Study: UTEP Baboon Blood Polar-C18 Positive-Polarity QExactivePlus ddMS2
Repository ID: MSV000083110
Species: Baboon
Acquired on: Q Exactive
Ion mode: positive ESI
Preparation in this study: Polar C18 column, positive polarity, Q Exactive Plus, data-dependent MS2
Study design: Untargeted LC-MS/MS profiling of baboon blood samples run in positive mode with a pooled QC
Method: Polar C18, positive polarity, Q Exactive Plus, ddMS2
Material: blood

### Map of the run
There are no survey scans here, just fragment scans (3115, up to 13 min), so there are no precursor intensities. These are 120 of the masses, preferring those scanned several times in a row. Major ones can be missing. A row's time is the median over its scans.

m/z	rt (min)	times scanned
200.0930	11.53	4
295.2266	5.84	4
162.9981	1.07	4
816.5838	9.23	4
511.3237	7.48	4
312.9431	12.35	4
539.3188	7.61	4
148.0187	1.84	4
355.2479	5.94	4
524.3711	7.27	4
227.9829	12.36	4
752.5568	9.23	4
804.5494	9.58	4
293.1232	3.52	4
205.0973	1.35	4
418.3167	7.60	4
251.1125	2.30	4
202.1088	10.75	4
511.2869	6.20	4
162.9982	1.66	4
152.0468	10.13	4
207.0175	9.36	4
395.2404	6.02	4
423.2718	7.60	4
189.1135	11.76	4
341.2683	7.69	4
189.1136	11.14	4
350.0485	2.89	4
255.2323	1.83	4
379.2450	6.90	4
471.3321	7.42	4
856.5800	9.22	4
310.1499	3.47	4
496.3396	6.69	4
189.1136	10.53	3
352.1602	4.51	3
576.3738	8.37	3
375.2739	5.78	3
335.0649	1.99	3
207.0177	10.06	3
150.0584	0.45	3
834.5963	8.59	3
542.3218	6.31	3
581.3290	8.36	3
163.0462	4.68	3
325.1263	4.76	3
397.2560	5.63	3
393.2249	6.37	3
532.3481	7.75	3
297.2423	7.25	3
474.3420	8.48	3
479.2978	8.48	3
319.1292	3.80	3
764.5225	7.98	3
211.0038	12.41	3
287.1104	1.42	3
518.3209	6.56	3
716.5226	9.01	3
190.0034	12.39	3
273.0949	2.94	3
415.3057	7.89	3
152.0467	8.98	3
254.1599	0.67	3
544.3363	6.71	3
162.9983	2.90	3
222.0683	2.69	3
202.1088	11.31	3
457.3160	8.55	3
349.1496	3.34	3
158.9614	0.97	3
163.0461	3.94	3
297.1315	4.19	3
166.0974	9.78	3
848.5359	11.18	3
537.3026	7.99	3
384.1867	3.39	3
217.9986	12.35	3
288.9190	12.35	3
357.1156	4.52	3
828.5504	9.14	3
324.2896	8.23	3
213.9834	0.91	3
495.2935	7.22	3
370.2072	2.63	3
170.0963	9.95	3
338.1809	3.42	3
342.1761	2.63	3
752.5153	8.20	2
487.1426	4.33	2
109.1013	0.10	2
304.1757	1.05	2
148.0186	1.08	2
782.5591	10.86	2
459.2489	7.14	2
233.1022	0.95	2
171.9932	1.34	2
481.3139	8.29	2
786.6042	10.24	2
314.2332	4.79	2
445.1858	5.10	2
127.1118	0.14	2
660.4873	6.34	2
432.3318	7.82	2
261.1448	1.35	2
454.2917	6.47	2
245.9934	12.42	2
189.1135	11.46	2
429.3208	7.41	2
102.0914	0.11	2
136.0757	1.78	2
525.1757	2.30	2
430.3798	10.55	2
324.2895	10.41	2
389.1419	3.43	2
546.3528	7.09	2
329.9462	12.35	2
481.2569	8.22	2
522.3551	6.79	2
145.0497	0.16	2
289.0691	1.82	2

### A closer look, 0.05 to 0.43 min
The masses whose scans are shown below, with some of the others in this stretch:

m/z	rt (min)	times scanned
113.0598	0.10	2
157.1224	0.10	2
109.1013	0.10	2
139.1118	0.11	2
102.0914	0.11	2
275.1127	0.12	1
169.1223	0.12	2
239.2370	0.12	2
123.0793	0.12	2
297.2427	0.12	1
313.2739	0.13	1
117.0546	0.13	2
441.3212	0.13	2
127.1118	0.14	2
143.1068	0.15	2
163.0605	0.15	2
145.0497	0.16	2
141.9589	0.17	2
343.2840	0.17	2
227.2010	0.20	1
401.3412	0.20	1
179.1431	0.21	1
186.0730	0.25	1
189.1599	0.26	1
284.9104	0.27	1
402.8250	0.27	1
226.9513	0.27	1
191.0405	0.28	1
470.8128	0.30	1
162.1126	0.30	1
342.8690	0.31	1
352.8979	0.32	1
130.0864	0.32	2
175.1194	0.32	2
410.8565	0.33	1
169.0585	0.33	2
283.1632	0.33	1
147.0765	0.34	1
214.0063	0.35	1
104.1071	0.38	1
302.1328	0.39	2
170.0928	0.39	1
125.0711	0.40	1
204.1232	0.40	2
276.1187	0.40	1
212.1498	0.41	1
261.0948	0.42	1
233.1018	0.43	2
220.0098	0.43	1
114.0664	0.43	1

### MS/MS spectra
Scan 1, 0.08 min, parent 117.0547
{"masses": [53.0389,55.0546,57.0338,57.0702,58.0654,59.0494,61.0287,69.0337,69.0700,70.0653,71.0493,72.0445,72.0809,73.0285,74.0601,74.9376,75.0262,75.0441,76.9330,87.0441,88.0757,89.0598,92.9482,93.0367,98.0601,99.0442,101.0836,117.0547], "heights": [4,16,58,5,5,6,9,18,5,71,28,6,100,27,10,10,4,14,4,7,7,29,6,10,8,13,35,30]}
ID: Neutral losses: CO to 89.0598, C2H2O to 75.0441, CH2O2 to 71.0493, C2H4O2 to 57.0338. By mass alone: 99.0442 C5H7O2+, 89.0598 C4H9O2+, 87.0441 C4H7O2+, 75.0441 C3H7O2+, 73.0285 C3H5O2+, 72.0445 C3H6NO+, 71.0493 C4H7O+, 69.0337 C4H5O+, 61.0287 C2H5O2+, 59.0494 C3H7O+, 57.0702 C4H9+, 57.0338 C3H5O+, 55.0546 C4H7+. Commonly read as 89.0598 (polyethylene glycol unit), though other structures fit.

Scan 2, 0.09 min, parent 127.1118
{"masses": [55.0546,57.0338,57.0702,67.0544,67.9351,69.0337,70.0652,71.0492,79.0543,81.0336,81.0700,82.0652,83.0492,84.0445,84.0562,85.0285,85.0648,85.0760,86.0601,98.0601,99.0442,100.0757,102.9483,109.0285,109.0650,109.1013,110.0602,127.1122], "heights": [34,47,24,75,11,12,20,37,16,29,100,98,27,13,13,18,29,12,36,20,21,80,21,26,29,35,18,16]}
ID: Neutral losses: H2O to 109.1013, C3H6 to 85.0648, C2H6O to 81.0700, C4H8 to 71.0492. By mass alone: 109.1013 C8H13+, 85.0760 C4H9N2+, 85.0648 C5H9O+, 83.0492 C5H7O+, 82.0652 C5H8N+, 81.0700 C6H9+, 71.0492 C4H7O+, 70.0652 C4H8N+, 69.0337 C4H5O+, 67.0544 C5H7+, 57.0702 C4H9+, 57.0338 C3H5O+, 55.0546 C4H7+. Commonly read as 70.0652 (proline immonium), though other structures fit.

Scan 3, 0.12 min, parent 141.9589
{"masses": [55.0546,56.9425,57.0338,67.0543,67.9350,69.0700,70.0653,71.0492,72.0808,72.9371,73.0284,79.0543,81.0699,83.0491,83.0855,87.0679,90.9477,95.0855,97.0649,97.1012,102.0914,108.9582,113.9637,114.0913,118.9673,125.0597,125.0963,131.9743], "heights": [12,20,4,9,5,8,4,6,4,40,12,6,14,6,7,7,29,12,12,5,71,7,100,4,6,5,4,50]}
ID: Reads as iron adduct ion (FeC3H4NO2+). Confidence 0.97.

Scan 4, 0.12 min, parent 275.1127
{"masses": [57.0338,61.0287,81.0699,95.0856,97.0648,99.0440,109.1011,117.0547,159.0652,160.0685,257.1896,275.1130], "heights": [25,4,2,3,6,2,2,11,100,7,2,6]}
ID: Best ion formula, uncertain: C12H19O7+. This spectrum alone may not be enough to confirm it. Confidence 0.76.
Peak formulas, by exact mass: m/z 57.0338 C3H5O+; m/z 97.0648 C6H9O+; m/z 117.0547 C5H9O3+; m/z 159.0652 C7H11O4+; m/z 275.1130 precursor

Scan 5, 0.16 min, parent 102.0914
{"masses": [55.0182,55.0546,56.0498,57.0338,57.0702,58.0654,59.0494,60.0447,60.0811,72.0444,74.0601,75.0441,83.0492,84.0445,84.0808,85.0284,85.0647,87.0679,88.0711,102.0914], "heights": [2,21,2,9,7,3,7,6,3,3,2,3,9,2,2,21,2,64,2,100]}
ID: Best ion formula, uncertain: C5H12NO+. Confidence 0.80.
Peak formulas, by exact mass: m/z 55.0546 C4H7+ loss of CH5NO; m/z 57.0338 C3H5O+ loss of C2H7N; m/z 57.0702 C4H9+ loss of CH3NO; m/z 58.0654 C3H8N+ loss of C2H4O; m/z 59.0494 C3H7O+ loss of C2H5N; m/z 60.0447 C2H6NO+ loss of C3H6; m/z 60.0811 C3H10N+ loss of C2H2O; m/z 72.0444 C3H6NO+ loss of C2H6; m/z 102.0914 precursor

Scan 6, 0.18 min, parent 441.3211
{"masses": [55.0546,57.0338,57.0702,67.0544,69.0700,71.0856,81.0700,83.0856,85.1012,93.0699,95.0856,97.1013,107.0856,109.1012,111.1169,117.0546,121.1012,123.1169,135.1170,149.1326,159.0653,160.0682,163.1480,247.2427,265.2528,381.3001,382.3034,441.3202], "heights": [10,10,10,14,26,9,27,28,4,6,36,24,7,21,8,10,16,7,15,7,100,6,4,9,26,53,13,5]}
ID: C25H45O6+; most likely C25H44O6 as [M+H]+. No structure assigned. Confidence 0.98. Likely class: Glycerolipids.
Peak formulas, by exact mass: m/z 55.0546 C4H7+; m/z 57.0338 C3H5O+; m/z 57.0702 C4H9+; m/z 67.0544 C5H7+; m/z 69.0700 C5H9+; m/z 71.0856 C5H11+; m/z 81.0700 C6H9+; m/z 83.0856 C6H11+; m/z 85.1012 C6H13+; m/z 93.0699 C7H9+; m/z 95.0856 C7H11+; m/z 97.1013 C7H13+; m/z 107.0856 C8H11+; m/z 109.1012 C8H13+; m/z 111.1169 C8H15+; m/z 117.0546 C5H9O3+; m/z 121.1012 C9H13+; m/z 123.1169 C9H15+; m/z 135.1170 C10H15+; m/z 149.1326 C11H17+; m/z 159.0653 C7H11O4+; m/z 163.1480 C12H19+; m/z 247.2427 C18H31+; m/z 265.2528 C18H33O+; m/z 381.3001 C23H41O4+ loss of C2H4O2; m/z 441.3202 precursor

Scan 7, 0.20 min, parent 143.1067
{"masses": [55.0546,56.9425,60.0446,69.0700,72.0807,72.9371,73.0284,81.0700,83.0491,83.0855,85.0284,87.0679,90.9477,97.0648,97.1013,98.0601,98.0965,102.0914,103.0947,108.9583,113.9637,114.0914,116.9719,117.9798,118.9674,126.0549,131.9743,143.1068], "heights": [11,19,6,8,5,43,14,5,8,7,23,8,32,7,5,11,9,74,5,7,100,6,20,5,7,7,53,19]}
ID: C8H15O2+; most likely C8H14O2 as [M+H]+. No structure assigned. Some main peaks are unassigned, so the spectrum may be mixed.

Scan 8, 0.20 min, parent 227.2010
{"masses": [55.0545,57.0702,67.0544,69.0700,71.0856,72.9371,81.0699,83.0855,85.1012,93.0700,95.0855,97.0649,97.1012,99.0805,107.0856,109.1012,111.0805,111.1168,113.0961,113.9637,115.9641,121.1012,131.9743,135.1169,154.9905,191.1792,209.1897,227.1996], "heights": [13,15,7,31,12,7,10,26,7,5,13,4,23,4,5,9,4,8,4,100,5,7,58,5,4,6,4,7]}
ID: C14H27O2+; most likely C14H26O2 as [M+H]+. No structure assigned. Some main peaks are unassigned, so the spectrum may be mixed.

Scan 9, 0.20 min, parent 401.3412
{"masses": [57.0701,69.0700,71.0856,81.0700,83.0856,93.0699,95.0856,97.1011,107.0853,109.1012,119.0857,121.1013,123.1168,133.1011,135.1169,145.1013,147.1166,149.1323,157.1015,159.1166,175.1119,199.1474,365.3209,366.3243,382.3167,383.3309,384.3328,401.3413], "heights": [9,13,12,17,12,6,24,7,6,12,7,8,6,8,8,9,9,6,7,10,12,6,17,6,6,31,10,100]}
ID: [M+H]+ of C27H44O2; probably 7-Oxocholesterol, CC(C)CCCC(C)C1CCC2C3C(=O)C=C4CC(O)CCC4(C)C3CCC12C or a near isomer. Confidence 0.75. Likely class: Steroids and steroid derivatives.
Structure candidates for C27H44O2 [M+H]+, most likely first: 44% 7-Oxocholesterol, CC(C)CCCC(C)C1CCC2C3C(=O)C=C4CC(O)CCC4(C)C3CCC12C; 6% CC(C)CCCC(C)C1CCC2C3C(=O)C4OC45CCCCC5(C)C3CCC12C; 4% 7-Dehydrocholesterol 5,6-oxide, CC(C)CCCC(C)C1CCC2C3=CC4OC45CC(O)CCC5(C)C3CCC21C; 46% none of these
Peak formulas, by exact mass: m/z 57.0701 C4H9+; m/z 69.0700 C5H9+; m/z 71.0856 C5H11+; m/z 81.0700 C6H9+; m/z 83.0856 C6H11+; m/z 93.0699 C7H9+; m/z 95.0856 C7H11+; m/z 97.1011 C7H13+; m/z 107.0853 C8H11+; m/z 109.1012 C8H13+; m/z 119.0857 C9H11+; m/z 121.1013 C9H13+; m/z 123.1168 C9H15+; m/z 133.1011 C10H13+; m/z 135.1169 C10H15+; m/z 145.1013 C11H13+; m/z 147.1166 C11H15+; m/z 149.1323 C11H17+; m/z 157.1015 C12H13+; m/z 159.1166 C12H15+; m/z 175.1119 C12H15O+; m/z 199.1474 C15H19+; m/z 365.3209 C27H41+ loss of 2 H2O; m/z 383.3309 C27H43O+ loss of H2O; m/z 401.3413 precursor

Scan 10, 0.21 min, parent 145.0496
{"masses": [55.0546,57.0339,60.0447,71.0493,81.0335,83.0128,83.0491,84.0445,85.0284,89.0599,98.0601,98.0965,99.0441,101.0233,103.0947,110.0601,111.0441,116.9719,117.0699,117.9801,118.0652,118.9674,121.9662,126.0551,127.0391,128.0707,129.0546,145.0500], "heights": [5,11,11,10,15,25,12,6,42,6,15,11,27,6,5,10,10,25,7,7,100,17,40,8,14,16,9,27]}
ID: Ion formula C6H9O4+; adduct and structure open. This scan alone may not settle the call.

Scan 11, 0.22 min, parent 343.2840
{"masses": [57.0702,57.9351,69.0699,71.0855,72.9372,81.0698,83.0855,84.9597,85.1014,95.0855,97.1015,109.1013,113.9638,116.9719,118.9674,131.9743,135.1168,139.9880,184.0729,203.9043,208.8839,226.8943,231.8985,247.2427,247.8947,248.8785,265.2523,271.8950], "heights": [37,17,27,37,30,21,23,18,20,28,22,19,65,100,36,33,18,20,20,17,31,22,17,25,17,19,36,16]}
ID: Best ion formula, uncertain: C20H39O4+. Some main peaks are unassigned, so the spectrum may be mixed.

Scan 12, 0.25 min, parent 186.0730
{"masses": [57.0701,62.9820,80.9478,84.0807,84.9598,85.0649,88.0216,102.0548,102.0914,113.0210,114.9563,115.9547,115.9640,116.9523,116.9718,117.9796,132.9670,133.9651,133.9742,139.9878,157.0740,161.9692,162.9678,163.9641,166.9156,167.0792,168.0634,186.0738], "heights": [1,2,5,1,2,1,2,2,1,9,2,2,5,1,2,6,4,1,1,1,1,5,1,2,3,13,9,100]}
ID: Neutral losses: H2O to 168.0634. By mass alone: 102.0914 C5H12NO+, 102.0548 C4H8NO2+, 85.0649 C5H9O+, 84.0807 C5H10N+, 57.0701 C4H9+.

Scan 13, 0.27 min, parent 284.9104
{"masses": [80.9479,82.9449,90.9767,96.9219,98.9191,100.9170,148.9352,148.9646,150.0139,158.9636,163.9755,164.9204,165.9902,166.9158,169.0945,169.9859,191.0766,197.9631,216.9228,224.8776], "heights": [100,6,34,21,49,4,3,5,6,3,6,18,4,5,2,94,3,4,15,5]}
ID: Likely inorganic or metal-containing ion. Confidence 0.80.

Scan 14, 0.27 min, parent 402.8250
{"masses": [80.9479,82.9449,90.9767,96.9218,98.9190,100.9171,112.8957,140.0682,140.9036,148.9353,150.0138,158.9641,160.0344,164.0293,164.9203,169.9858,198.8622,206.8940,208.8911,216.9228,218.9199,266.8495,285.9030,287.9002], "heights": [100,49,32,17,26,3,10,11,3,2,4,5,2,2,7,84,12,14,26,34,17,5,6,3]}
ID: Likely inorganic or metal-containing ion. Confidence 0.80.

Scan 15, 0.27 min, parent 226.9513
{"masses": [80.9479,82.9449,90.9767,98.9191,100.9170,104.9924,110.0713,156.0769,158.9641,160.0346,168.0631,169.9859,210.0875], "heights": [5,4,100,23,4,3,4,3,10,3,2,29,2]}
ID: Likely salt cluster ion. Confidence 0.80.

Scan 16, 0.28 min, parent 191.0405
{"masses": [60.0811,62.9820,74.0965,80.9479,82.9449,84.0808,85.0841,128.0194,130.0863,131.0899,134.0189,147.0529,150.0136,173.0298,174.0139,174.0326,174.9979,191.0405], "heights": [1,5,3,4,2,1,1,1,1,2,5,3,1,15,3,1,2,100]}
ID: Neutral losses: NH3 to 174.0139, H2O to 173.0298.

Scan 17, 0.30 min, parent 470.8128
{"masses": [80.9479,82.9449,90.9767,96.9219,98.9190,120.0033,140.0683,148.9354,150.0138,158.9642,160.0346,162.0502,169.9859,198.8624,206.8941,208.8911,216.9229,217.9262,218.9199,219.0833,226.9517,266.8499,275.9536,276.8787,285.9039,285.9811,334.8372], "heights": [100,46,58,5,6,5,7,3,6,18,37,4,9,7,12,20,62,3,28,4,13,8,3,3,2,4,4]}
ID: Likely inorganic or metal-containing ion. Confidence 0.80.

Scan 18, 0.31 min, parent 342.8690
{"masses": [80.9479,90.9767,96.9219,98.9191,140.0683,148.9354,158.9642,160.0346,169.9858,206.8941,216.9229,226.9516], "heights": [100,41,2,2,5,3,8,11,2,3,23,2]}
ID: Likely inorganic or metal-containing ion. Confidence 0.80.

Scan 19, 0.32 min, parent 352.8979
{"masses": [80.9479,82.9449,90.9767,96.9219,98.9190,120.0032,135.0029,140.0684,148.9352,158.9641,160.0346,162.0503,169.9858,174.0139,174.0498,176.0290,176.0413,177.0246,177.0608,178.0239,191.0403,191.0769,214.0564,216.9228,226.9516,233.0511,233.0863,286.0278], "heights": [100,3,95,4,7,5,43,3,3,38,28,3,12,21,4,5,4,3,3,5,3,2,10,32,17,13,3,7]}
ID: Likely inorganic or metal-containing ion. Confidence 0.80.

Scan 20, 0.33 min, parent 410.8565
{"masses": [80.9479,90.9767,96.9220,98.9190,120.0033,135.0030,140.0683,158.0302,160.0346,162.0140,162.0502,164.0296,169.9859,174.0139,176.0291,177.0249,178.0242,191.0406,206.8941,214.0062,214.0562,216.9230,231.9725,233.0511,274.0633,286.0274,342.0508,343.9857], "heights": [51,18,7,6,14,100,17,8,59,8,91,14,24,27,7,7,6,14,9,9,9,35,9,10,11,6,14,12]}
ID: Likely inorganic or metal-containing ion. This scan alone may not settle the call. Confidence 0.78.

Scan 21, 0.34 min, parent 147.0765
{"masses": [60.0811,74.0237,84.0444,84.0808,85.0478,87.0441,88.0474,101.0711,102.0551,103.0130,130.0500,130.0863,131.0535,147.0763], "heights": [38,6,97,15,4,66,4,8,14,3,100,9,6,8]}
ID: Likely Glutamine, NC(=O)CCC(N)C(=O)O (C5H10N2O3, [M+H]+). Confidence 0.86. Likely class: Carboxylic acids and derivatives.
Structure candidates for C5H10N2O3 [M+H]+, most likely first: 86% Glutamine, NC(=O)CCC(N)C(=O)O; 14% none of these
Peak formulas, by exact mass: m/z 60.0811 C3H10N+ loss of C2HNO3; m/z 74.0237 C2H4NO2+ loss of C3H7NO; m/z 84.0444 C4H6NO+ loss of CH5NO2; m/z 87.0441 C4H7O2+ loss of CH4N2O; m/z 101.0711 C4H9N2O+ loss of CH2O2; m/z 102.0551 C4H8NO2+ loss of CH3NO; m/z 130.0500 C5H8NO3+ loss of NH3; m/z 147.0763 precursor

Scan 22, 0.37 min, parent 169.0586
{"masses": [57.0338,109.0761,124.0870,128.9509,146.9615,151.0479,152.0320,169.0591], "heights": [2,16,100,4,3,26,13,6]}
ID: Comes out with scan 21, and together they fit one molecule, C5H10N2O3, as [M+H]+ there and [M+Na]+ here. So this ion is probably C5H10N2NaO3+.

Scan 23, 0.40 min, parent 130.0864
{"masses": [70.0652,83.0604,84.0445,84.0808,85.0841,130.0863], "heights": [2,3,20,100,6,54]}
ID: Tentatively Pipecolic acid, O=C(O)C1CCCCN1 (C6H11NO2, [M+H]+). Confidence 0.69. Likely class: Carboxylic acids and derivatives.
Structure candidates for C6H11NO2 [M+H]+, most likely first: 69% Pipecolic acid, O=C(O)C1CCCCN1; 31% none of these
Peak formulas, by exact mass: m/z 84.0445 C4H6NO+ loss of C2H6O; m/z 84.0808 C5H10N+ loss of CH2O2; m/z 130.0863 precursor

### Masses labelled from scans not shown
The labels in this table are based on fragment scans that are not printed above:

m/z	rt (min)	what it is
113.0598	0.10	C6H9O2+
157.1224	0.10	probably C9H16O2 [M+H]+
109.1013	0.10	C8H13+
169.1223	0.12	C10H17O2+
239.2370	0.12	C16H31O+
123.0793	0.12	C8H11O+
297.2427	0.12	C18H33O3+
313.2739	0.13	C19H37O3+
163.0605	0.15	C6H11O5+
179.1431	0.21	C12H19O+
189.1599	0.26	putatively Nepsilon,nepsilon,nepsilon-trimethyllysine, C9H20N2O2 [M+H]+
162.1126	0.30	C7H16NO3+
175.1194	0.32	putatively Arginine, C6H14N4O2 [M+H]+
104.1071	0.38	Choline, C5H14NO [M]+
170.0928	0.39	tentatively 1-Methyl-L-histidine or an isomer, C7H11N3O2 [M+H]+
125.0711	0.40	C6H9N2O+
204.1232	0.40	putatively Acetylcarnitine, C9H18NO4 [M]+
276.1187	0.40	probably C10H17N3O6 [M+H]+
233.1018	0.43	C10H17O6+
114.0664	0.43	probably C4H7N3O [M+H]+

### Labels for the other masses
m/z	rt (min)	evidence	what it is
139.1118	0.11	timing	probably [M+H-H2O]+ of the molecule that gives 157.1224 (C9H16O2)
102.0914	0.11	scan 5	tentatively C5H12NO+
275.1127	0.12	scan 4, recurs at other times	tentatively C12H19O7+ (perhaps background, or a peak's tail)
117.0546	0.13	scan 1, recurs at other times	unknown (perhaps background, or a peak's tail)
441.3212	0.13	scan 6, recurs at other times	probably C25H44O6 [M+H]+ (perhaps background, or a peak's tail)
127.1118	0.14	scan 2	unknown
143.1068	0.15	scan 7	probably C8H14O2 [M+H]+ (the spectrum may be mixed)
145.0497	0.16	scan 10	probably C6H9O4+
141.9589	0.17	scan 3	probably an iron adduct ion
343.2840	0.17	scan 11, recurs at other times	tentatively C20H39O4+ (the spectrum may be mixed) (perhaps background, or a peak's tail)
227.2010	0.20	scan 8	probably C14H26O2 [M+H]+ (the spectrum may be mixed)
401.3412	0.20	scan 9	likely 7-Oxocholesterol or an isomer, C27H44O2 [M+H]+
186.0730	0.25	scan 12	unknown
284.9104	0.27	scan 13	probably an inorganic or metal-containing ion
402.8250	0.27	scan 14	probably an inorganic or metal-containing ion
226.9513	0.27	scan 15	probably a salt cluster ion
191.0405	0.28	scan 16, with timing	probably [M+2Na-H]+ of the molecule that gives 147.0765 (likely Glutamine)
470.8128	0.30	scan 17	probably an inorganic or metal-containing ion
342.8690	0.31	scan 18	probably an inorganic or metal-containing ion
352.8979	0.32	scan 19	probably an inorganic or metal-containing ion
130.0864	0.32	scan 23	tentatively Pipecolic acid, C6H11NO2 [M+H]+
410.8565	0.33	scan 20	probably an inorganic or metal-containing ion
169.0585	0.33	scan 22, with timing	probably [M+Na]+ of the molecule that gives 147.0765 (likely Glutamine)
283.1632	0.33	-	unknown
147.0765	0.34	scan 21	likely Glutamine, C5H10N2O3 [M+H]+
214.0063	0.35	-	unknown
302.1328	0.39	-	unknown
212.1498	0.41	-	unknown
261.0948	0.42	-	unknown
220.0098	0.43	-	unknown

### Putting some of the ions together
- At 0.10 min, 2 masses probably come from one molecule, C9H16O2: 157.1224 [M+H]+ and 139.1118 [M+H-H2O]+.
- At 0.34 min, 3 masses probably come from one molecule, likely Glutamine (C5H10N2O3): 147.0765 [M+H]+, 169.0585 [M+Na]+ and 191.0405 [M+2Na-H]+.